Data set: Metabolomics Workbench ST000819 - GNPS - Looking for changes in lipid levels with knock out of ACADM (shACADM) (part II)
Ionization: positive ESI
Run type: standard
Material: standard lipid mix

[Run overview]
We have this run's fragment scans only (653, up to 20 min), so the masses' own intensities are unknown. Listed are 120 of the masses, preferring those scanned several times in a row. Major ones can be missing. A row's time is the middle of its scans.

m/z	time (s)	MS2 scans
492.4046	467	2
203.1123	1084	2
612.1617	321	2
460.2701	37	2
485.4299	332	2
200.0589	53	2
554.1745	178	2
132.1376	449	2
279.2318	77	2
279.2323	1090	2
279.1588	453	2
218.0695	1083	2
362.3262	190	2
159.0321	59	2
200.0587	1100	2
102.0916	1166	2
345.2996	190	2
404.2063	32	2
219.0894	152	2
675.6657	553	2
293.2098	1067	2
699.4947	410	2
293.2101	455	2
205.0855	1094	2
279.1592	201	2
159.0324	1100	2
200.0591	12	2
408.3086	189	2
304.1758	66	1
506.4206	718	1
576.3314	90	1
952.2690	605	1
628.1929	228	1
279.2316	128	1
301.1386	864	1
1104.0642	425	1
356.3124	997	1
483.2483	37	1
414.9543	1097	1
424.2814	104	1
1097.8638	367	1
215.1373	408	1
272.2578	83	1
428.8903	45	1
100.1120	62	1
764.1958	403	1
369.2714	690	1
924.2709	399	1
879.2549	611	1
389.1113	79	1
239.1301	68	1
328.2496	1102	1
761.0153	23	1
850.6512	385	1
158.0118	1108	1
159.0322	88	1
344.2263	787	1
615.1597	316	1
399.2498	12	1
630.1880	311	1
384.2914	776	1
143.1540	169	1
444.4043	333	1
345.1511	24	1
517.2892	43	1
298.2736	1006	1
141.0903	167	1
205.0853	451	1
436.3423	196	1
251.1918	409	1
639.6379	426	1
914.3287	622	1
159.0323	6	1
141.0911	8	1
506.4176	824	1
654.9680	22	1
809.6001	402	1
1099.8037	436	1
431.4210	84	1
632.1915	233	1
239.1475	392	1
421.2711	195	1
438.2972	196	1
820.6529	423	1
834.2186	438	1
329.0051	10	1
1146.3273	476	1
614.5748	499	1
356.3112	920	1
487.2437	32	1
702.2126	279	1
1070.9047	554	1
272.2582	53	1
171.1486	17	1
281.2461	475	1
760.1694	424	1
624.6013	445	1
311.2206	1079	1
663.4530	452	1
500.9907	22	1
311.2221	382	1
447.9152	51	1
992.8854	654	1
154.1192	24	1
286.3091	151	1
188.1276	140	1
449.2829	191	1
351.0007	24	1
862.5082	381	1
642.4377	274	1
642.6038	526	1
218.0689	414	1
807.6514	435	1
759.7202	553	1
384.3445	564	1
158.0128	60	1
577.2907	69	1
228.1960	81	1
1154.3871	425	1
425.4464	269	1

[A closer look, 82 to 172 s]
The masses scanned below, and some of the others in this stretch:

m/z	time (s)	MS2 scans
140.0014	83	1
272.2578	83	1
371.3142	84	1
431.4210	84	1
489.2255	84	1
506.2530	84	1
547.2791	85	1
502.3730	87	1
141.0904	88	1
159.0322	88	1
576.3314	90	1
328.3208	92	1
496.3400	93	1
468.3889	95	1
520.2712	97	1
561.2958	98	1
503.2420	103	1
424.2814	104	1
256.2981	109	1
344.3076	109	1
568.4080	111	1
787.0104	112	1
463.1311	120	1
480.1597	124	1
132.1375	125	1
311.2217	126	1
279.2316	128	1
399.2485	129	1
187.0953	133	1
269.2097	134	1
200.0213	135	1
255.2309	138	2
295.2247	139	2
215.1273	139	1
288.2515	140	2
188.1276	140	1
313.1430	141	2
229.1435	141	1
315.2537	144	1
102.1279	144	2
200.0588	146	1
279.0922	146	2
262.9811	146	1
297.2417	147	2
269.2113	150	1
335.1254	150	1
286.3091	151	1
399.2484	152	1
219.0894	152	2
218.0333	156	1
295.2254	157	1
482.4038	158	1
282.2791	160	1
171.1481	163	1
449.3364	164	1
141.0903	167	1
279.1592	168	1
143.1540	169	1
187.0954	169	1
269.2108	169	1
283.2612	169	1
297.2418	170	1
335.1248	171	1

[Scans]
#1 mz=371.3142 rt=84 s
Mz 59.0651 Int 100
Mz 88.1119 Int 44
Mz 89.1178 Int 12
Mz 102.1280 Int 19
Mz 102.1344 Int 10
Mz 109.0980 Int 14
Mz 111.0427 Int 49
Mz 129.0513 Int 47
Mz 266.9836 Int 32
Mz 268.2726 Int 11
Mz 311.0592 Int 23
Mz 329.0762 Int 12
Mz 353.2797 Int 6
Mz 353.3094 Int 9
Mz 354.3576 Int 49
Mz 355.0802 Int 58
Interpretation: Small ions: 102.1280 C6H16N+, 88.1119 C5H14N+.

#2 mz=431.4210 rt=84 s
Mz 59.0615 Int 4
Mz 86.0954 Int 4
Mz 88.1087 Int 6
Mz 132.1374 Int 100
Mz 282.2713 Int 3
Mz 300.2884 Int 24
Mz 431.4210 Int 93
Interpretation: Small ions: 132.1374 C7H18NO+. Ranked ion formulas (unconfirmed): C25H55N2O3+, score 0.11.

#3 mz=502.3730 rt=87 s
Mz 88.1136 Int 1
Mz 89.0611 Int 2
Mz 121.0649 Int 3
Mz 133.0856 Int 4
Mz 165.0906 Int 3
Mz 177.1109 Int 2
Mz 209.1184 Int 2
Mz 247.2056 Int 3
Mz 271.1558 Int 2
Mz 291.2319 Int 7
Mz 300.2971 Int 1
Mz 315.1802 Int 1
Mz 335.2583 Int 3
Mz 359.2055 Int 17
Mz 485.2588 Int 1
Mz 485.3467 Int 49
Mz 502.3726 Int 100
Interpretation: Likely formula C27H48O7 ([M+NH4]+, ion C27H52NO7+). Likely class: Benzene and substituted derivatives.
Candidates for C27H48O7 [M+NH4]+, with the chance of each:
- CCCCCCC(C)(C)c1ccc(OCCOCCOCCOCCOCCOCCO)cc1, p=0.13
- CCCCCCCCCc1ccc(OCCOCCOCCOCCOCCOCCO)cc1, p=0.12
- not listed, p=0.75
Annotated peaks:
- m/z 121.0649 C8H9O+
- m/z 165.0906 C10H13O2+
- m/z 247.2056 C17H27O+
- m/z 359.2055 C18H31O7+
- m/z 485.3467 C27H49O7+
- m/z 502.3726 precursor

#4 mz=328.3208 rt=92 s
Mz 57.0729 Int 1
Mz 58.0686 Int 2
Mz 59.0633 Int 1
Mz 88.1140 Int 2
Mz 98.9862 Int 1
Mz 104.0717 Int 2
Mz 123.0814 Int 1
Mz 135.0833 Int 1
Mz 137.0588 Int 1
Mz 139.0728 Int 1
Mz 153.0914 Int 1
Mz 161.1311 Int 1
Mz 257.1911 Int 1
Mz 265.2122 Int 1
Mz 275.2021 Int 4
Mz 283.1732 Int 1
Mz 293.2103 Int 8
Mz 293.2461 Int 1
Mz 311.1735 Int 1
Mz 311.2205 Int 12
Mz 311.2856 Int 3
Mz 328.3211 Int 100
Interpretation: Best ion formula, uncertain: C20H42NO2+.

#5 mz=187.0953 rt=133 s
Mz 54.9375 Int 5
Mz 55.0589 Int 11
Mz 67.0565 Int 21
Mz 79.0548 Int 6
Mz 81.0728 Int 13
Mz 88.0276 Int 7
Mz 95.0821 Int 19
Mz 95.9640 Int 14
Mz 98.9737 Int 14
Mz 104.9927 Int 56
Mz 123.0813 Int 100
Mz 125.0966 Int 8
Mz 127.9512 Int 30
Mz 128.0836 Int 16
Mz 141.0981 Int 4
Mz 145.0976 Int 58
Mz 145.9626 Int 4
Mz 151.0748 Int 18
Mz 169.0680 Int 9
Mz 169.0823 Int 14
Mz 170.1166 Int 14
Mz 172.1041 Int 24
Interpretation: Losses from the precursor: 2 H2O to 151.0748. Small ions: 125.0966 C8H13O+, 79.0548 C6H7+.

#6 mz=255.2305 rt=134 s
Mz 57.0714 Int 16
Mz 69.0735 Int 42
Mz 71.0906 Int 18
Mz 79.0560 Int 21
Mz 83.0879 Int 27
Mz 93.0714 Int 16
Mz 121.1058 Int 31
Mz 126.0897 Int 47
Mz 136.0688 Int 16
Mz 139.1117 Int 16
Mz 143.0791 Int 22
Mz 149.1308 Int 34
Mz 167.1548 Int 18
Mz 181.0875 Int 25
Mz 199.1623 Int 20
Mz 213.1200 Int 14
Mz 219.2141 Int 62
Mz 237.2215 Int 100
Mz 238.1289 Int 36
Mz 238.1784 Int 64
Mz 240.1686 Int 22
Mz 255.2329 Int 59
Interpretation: Best ion formula, uncertain: C16H31O2+.

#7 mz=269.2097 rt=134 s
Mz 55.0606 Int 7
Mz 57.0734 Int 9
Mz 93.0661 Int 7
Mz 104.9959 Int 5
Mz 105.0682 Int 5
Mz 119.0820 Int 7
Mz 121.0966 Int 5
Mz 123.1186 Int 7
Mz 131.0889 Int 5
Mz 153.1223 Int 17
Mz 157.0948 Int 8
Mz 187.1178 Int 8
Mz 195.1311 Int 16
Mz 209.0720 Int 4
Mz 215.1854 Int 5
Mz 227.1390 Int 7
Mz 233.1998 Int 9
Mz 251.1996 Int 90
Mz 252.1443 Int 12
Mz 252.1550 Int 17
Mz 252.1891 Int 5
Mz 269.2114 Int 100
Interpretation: Ion formula C16H29O3+; adduct and structure open. A better scan would help confirm this.
Candidates for C16H28O3 [M+H]+, with the chance of each:
- 1alpha,6beta-dihydroxyambrox, CC1(C)CCC(O)C2(C)C1C(O)CC1(C)OCCC12, p=0.16
- 1alpha,3beta-dihydroxyambrox, CC12CCC3C(C)(C)C(O)CC(O)C3(C)C1CCO2, p=0.05
- CC1(C)CCCC2(C)C1C(O)C(O)C1(C)OCCC21, p=0.04
- not listed, p=0.75
Annotated peaks:
- m/z 251.1996 C16H27O2+
- m/z 269.2114 precursor

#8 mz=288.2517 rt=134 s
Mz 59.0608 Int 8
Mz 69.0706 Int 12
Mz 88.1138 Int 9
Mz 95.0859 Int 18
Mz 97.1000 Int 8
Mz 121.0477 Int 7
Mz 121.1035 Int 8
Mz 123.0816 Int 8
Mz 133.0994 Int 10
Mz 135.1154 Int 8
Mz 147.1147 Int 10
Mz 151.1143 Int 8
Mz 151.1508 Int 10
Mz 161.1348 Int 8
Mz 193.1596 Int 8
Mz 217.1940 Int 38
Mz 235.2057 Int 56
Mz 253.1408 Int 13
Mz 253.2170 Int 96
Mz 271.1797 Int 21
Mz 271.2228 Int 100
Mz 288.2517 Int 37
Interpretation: Small ions: 69.0706 C5H9+, 59.0608 C2H7N2+.

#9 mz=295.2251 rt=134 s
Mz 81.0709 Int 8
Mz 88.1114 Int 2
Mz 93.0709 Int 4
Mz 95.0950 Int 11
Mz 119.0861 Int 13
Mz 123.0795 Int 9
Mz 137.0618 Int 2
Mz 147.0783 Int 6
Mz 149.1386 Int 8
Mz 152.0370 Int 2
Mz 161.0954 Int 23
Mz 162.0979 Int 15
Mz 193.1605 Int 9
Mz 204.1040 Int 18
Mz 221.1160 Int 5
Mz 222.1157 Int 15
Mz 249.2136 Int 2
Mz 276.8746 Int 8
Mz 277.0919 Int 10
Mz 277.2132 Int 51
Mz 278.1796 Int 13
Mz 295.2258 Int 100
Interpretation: Best ion formula, uncertain: C18H31O3+. A better scan would help confirm this.

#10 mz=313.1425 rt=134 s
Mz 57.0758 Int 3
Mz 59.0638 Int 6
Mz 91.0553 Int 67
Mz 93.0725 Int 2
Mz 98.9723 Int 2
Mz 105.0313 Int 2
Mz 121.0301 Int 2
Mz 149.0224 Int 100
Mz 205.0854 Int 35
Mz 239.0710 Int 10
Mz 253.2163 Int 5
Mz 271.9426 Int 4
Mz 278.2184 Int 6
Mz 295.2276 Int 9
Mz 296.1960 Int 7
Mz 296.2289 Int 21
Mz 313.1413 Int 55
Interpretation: Likely Benzyl butyl phthalate, CCCCOC(=O)c1ccccc1C(=O)OCc1ccccc1 or a close isomer (C19H20O4, [M+H]+). A better scan would help confirm this.
Annotated peaks:
- m/z 149.0224 C8H5O3+
- m/z 205.0854 C12H13O3+
- m/z 239.0710 C15H11O3+
- m/z 313.1413 precursor

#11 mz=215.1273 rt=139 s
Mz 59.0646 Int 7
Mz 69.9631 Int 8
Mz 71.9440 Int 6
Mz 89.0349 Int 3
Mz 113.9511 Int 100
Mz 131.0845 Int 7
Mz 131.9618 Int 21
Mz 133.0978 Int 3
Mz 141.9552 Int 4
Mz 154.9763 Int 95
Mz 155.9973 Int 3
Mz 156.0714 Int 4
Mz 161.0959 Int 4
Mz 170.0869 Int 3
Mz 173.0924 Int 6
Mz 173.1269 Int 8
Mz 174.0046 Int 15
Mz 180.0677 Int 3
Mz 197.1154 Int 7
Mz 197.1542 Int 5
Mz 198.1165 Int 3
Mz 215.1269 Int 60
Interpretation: Best ion formula, uncertain: C11H19O4+. This spectrum alone may not be enough to confirm it. Some main peaks are unassigned, so the spectrum may be mixed.

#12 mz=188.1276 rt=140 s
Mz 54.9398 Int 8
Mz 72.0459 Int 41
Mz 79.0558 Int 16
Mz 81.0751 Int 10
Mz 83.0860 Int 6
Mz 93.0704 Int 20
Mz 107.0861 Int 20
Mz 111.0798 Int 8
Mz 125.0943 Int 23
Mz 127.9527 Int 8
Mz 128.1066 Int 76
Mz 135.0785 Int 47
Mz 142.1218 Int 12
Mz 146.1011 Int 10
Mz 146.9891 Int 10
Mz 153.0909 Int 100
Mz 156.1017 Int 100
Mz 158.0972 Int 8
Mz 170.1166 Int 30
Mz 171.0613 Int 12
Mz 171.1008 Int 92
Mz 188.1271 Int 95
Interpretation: Ion formula C9H18NO3+; adduct and structure open.
Annotated peaks:
- m/z 83.0860 C6H11+
- m/z 93.0704 C7H9+
- m/z 107.0861 C8H11+
- m/z 111.0798 C7H11O+
- m/z 128.1066 C7H14NO+
- m/z 142.1218 C8H16NO+
- m/z 153.0909 C9H13O2+
- m/z 156.1017 C8H14NO2+
- m/z 170.1166 C9H16NO2+
- m/z 171.1008 C9H15O3+
- m/z 188.1271 precursor

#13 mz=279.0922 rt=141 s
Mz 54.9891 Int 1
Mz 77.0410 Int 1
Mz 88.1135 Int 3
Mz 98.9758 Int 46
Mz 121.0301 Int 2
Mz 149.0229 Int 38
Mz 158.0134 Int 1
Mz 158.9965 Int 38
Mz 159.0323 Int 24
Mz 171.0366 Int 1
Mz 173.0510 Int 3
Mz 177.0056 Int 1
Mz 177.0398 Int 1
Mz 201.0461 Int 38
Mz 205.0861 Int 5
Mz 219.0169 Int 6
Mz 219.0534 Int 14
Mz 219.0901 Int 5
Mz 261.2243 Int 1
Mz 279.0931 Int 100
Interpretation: Ion formula C18H16OP+; adduct and structure open. Some main peaks are unassigned, so the spectrum may be mixed.

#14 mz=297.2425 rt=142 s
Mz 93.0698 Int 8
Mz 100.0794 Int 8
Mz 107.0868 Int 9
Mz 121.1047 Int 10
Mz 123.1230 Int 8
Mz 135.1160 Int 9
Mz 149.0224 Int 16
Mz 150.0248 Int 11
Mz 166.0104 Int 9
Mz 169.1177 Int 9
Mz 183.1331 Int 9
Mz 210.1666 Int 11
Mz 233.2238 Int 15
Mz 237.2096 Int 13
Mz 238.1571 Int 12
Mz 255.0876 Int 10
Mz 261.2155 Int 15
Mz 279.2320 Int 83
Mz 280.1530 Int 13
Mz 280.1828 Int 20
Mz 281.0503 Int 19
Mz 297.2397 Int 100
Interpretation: Ion formula C18H33O3+; adduct and structure open.

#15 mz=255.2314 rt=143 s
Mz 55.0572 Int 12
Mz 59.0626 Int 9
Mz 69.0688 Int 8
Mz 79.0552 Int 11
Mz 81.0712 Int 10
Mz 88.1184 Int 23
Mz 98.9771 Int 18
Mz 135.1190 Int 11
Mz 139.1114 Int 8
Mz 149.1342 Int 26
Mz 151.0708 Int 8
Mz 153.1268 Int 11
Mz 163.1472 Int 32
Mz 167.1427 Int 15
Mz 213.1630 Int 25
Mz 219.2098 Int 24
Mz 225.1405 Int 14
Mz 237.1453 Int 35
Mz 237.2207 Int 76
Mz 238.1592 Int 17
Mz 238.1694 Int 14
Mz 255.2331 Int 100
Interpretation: Ion formula C16H31O2+; adduct and structure open.

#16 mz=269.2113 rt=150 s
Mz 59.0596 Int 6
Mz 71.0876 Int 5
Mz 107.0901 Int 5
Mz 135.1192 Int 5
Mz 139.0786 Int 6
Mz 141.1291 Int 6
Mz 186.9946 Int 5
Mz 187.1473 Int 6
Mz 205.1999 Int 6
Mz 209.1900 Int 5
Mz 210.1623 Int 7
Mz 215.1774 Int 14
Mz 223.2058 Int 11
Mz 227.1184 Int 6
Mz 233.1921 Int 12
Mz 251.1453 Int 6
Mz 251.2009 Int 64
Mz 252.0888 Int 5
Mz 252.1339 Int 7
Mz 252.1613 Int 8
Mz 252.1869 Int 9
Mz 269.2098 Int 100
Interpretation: Ion formula C16H29O3+; adduct and structure open.
Annotated peaks:
- m/z 187.1473 C14H19+
- m/z 209.1900 C14H25O+
- m/z 223.2058 C15H27O+
- m/z 251.2009 C16H27O2+
- m/z 269.2098 precursor

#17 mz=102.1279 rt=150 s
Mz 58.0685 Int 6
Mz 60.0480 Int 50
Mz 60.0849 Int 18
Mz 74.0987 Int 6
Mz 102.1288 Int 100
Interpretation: Best ion formula, uncertain: C6H16N+.

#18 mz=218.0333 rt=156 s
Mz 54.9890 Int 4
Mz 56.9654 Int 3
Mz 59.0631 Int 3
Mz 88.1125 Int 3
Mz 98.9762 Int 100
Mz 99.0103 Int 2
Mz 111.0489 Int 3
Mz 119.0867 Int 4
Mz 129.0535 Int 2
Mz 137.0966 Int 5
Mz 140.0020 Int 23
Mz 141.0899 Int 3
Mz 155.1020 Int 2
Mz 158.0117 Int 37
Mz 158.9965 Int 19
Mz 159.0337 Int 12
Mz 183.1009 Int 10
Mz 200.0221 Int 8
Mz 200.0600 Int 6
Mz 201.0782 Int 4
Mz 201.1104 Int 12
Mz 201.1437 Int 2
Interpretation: Probably not a sample metabolite as such: calcium adduct ion, CaC6H12NO5+.

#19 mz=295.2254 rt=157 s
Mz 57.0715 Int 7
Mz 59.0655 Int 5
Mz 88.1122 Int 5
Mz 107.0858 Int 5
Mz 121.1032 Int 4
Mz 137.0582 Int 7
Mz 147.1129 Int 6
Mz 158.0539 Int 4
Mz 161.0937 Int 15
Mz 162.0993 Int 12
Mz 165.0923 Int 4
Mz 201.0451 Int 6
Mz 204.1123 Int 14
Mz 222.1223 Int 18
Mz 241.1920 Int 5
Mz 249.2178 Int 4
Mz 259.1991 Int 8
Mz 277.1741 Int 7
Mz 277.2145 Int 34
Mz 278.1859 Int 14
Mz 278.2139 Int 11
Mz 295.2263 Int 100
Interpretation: Best ion formula, uncertain: C18H31O3+.

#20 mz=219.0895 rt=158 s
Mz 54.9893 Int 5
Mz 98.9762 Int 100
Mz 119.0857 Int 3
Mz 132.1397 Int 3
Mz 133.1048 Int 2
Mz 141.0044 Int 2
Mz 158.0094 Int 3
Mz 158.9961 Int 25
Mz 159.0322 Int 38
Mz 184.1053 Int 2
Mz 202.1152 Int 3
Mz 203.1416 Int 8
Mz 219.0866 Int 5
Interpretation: Reads as metal adduct ion.

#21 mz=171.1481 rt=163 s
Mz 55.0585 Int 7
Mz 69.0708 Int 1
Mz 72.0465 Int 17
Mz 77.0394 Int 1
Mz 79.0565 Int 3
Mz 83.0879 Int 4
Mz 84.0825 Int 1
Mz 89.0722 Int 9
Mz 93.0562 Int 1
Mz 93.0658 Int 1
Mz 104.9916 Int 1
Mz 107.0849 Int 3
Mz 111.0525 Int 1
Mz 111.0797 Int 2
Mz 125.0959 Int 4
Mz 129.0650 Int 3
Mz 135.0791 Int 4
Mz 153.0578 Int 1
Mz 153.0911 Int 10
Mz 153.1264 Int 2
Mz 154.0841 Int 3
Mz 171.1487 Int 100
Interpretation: Likely formula C9H18N2O ([M+H]+, ion C9H19N2O+).

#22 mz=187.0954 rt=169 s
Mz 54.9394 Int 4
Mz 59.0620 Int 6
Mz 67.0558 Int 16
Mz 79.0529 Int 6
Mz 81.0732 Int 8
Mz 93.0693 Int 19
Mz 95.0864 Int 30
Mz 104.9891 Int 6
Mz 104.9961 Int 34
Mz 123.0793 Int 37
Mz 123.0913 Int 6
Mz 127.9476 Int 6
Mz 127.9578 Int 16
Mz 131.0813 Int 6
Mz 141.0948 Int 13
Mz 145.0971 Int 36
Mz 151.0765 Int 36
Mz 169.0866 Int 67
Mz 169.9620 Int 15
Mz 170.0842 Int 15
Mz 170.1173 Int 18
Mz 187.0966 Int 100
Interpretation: Best ion formula, uncertain: C9H15O4+. This spectrum alone may not be enough to confirm it.

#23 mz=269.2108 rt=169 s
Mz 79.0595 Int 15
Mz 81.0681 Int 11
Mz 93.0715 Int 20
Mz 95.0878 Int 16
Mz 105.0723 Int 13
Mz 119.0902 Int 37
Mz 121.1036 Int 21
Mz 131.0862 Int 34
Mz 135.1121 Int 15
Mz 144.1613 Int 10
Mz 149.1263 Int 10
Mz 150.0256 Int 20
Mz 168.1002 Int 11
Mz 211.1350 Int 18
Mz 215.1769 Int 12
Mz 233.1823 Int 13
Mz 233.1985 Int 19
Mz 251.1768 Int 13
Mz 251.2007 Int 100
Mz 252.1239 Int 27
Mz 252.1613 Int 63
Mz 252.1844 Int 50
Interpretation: Losses from the precursor: NH3 to 252.1844, H2O to 251.2007.

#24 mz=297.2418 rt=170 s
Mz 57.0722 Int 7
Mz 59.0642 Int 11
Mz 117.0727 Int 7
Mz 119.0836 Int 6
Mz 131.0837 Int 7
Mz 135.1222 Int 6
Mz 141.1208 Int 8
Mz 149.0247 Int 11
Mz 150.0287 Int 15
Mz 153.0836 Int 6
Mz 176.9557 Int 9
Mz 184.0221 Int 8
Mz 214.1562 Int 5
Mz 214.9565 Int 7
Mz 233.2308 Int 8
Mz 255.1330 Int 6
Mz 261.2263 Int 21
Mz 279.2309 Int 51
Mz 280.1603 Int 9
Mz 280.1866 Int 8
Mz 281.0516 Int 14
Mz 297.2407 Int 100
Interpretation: Ion formula C18H33O3+; adduct and structure open.

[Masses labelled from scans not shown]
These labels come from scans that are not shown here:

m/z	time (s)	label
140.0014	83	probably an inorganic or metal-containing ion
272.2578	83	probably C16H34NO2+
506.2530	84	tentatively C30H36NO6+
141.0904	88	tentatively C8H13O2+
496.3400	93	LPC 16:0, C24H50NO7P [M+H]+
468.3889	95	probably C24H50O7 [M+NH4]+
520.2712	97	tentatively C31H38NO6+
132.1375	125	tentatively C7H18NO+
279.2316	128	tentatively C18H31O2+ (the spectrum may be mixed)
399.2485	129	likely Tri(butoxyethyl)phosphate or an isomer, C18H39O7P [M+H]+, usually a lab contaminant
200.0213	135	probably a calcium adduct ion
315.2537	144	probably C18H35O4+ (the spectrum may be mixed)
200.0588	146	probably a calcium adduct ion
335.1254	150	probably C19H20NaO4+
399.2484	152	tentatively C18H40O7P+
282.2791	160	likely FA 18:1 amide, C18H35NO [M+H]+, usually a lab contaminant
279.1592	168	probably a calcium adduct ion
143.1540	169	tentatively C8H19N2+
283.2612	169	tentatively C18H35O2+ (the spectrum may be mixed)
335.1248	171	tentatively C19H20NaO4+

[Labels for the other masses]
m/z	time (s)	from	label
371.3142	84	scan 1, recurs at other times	unassigned (perhaps background, or a peak's tail)
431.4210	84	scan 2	unassigned
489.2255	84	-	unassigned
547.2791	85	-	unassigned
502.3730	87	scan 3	probably C27H48O7 [M+NH4]+
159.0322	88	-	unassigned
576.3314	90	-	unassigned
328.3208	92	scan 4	tentatively C20H42NO2+
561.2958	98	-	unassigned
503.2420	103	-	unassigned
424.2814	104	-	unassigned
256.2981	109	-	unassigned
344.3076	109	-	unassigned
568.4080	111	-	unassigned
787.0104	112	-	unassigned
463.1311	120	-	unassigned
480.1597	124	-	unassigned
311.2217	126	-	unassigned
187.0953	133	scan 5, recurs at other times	unassigned (perhaps background, or a peak's tail)
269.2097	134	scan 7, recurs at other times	probably C16H29O3+ (perhaps background, or a peak's tail)
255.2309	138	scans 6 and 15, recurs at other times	tentatively C16H31O2+ (perhaps background, or a peak's tail)
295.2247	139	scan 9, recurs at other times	tentatively C18H31O3+ (perhaps background, or a peak's tail)
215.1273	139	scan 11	tentatively C11H19O4+ (the spectrum may be mixed)
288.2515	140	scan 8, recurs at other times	unassigned (perhaps background, or a peak's tail)
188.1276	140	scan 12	C9H18NO3+
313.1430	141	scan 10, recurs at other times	likely Benzyl butyl phthalate or an isomer, C19H20O4 [M+H]+, usually a lab contaminant (perhaps background, or a peak's tail)
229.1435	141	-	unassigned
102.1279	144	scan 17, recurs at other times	tentatively C6H16N+ (perhaps background, or a peak's tail)
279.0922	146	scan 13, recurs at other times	probably C18H16OP+ (the spectrum may be mixed) (perhaps background, or a peak's tail)
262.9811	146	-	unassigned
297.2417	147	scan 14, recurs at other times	probably C18H33O3+ (perhaps background, or a peak's tail)
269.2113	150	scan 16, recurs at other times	C16H29O3+ (perhaps background, or a peak's tail)
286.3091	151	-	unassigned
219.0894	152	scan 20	probably a metal adduct ion
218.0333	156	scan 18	probably a calcium adduct ion
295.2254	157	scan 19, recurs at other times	tentatively C18H31O3+ (perhaps background, or a peak's tail)
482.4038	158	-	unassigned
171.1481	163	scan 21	probably C9H18N2O [M+H]+
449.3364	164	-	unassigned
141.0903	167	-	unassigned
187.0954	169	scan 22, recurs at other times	tentatively C9H15O4+ (perhaps background, or a peak's tail)
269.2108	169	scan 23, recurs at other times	unassigned (perhaps background, or a peak's tail)
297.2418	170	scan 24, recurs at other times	probably C18H33O3+ (perhaps background, or a peak's tail)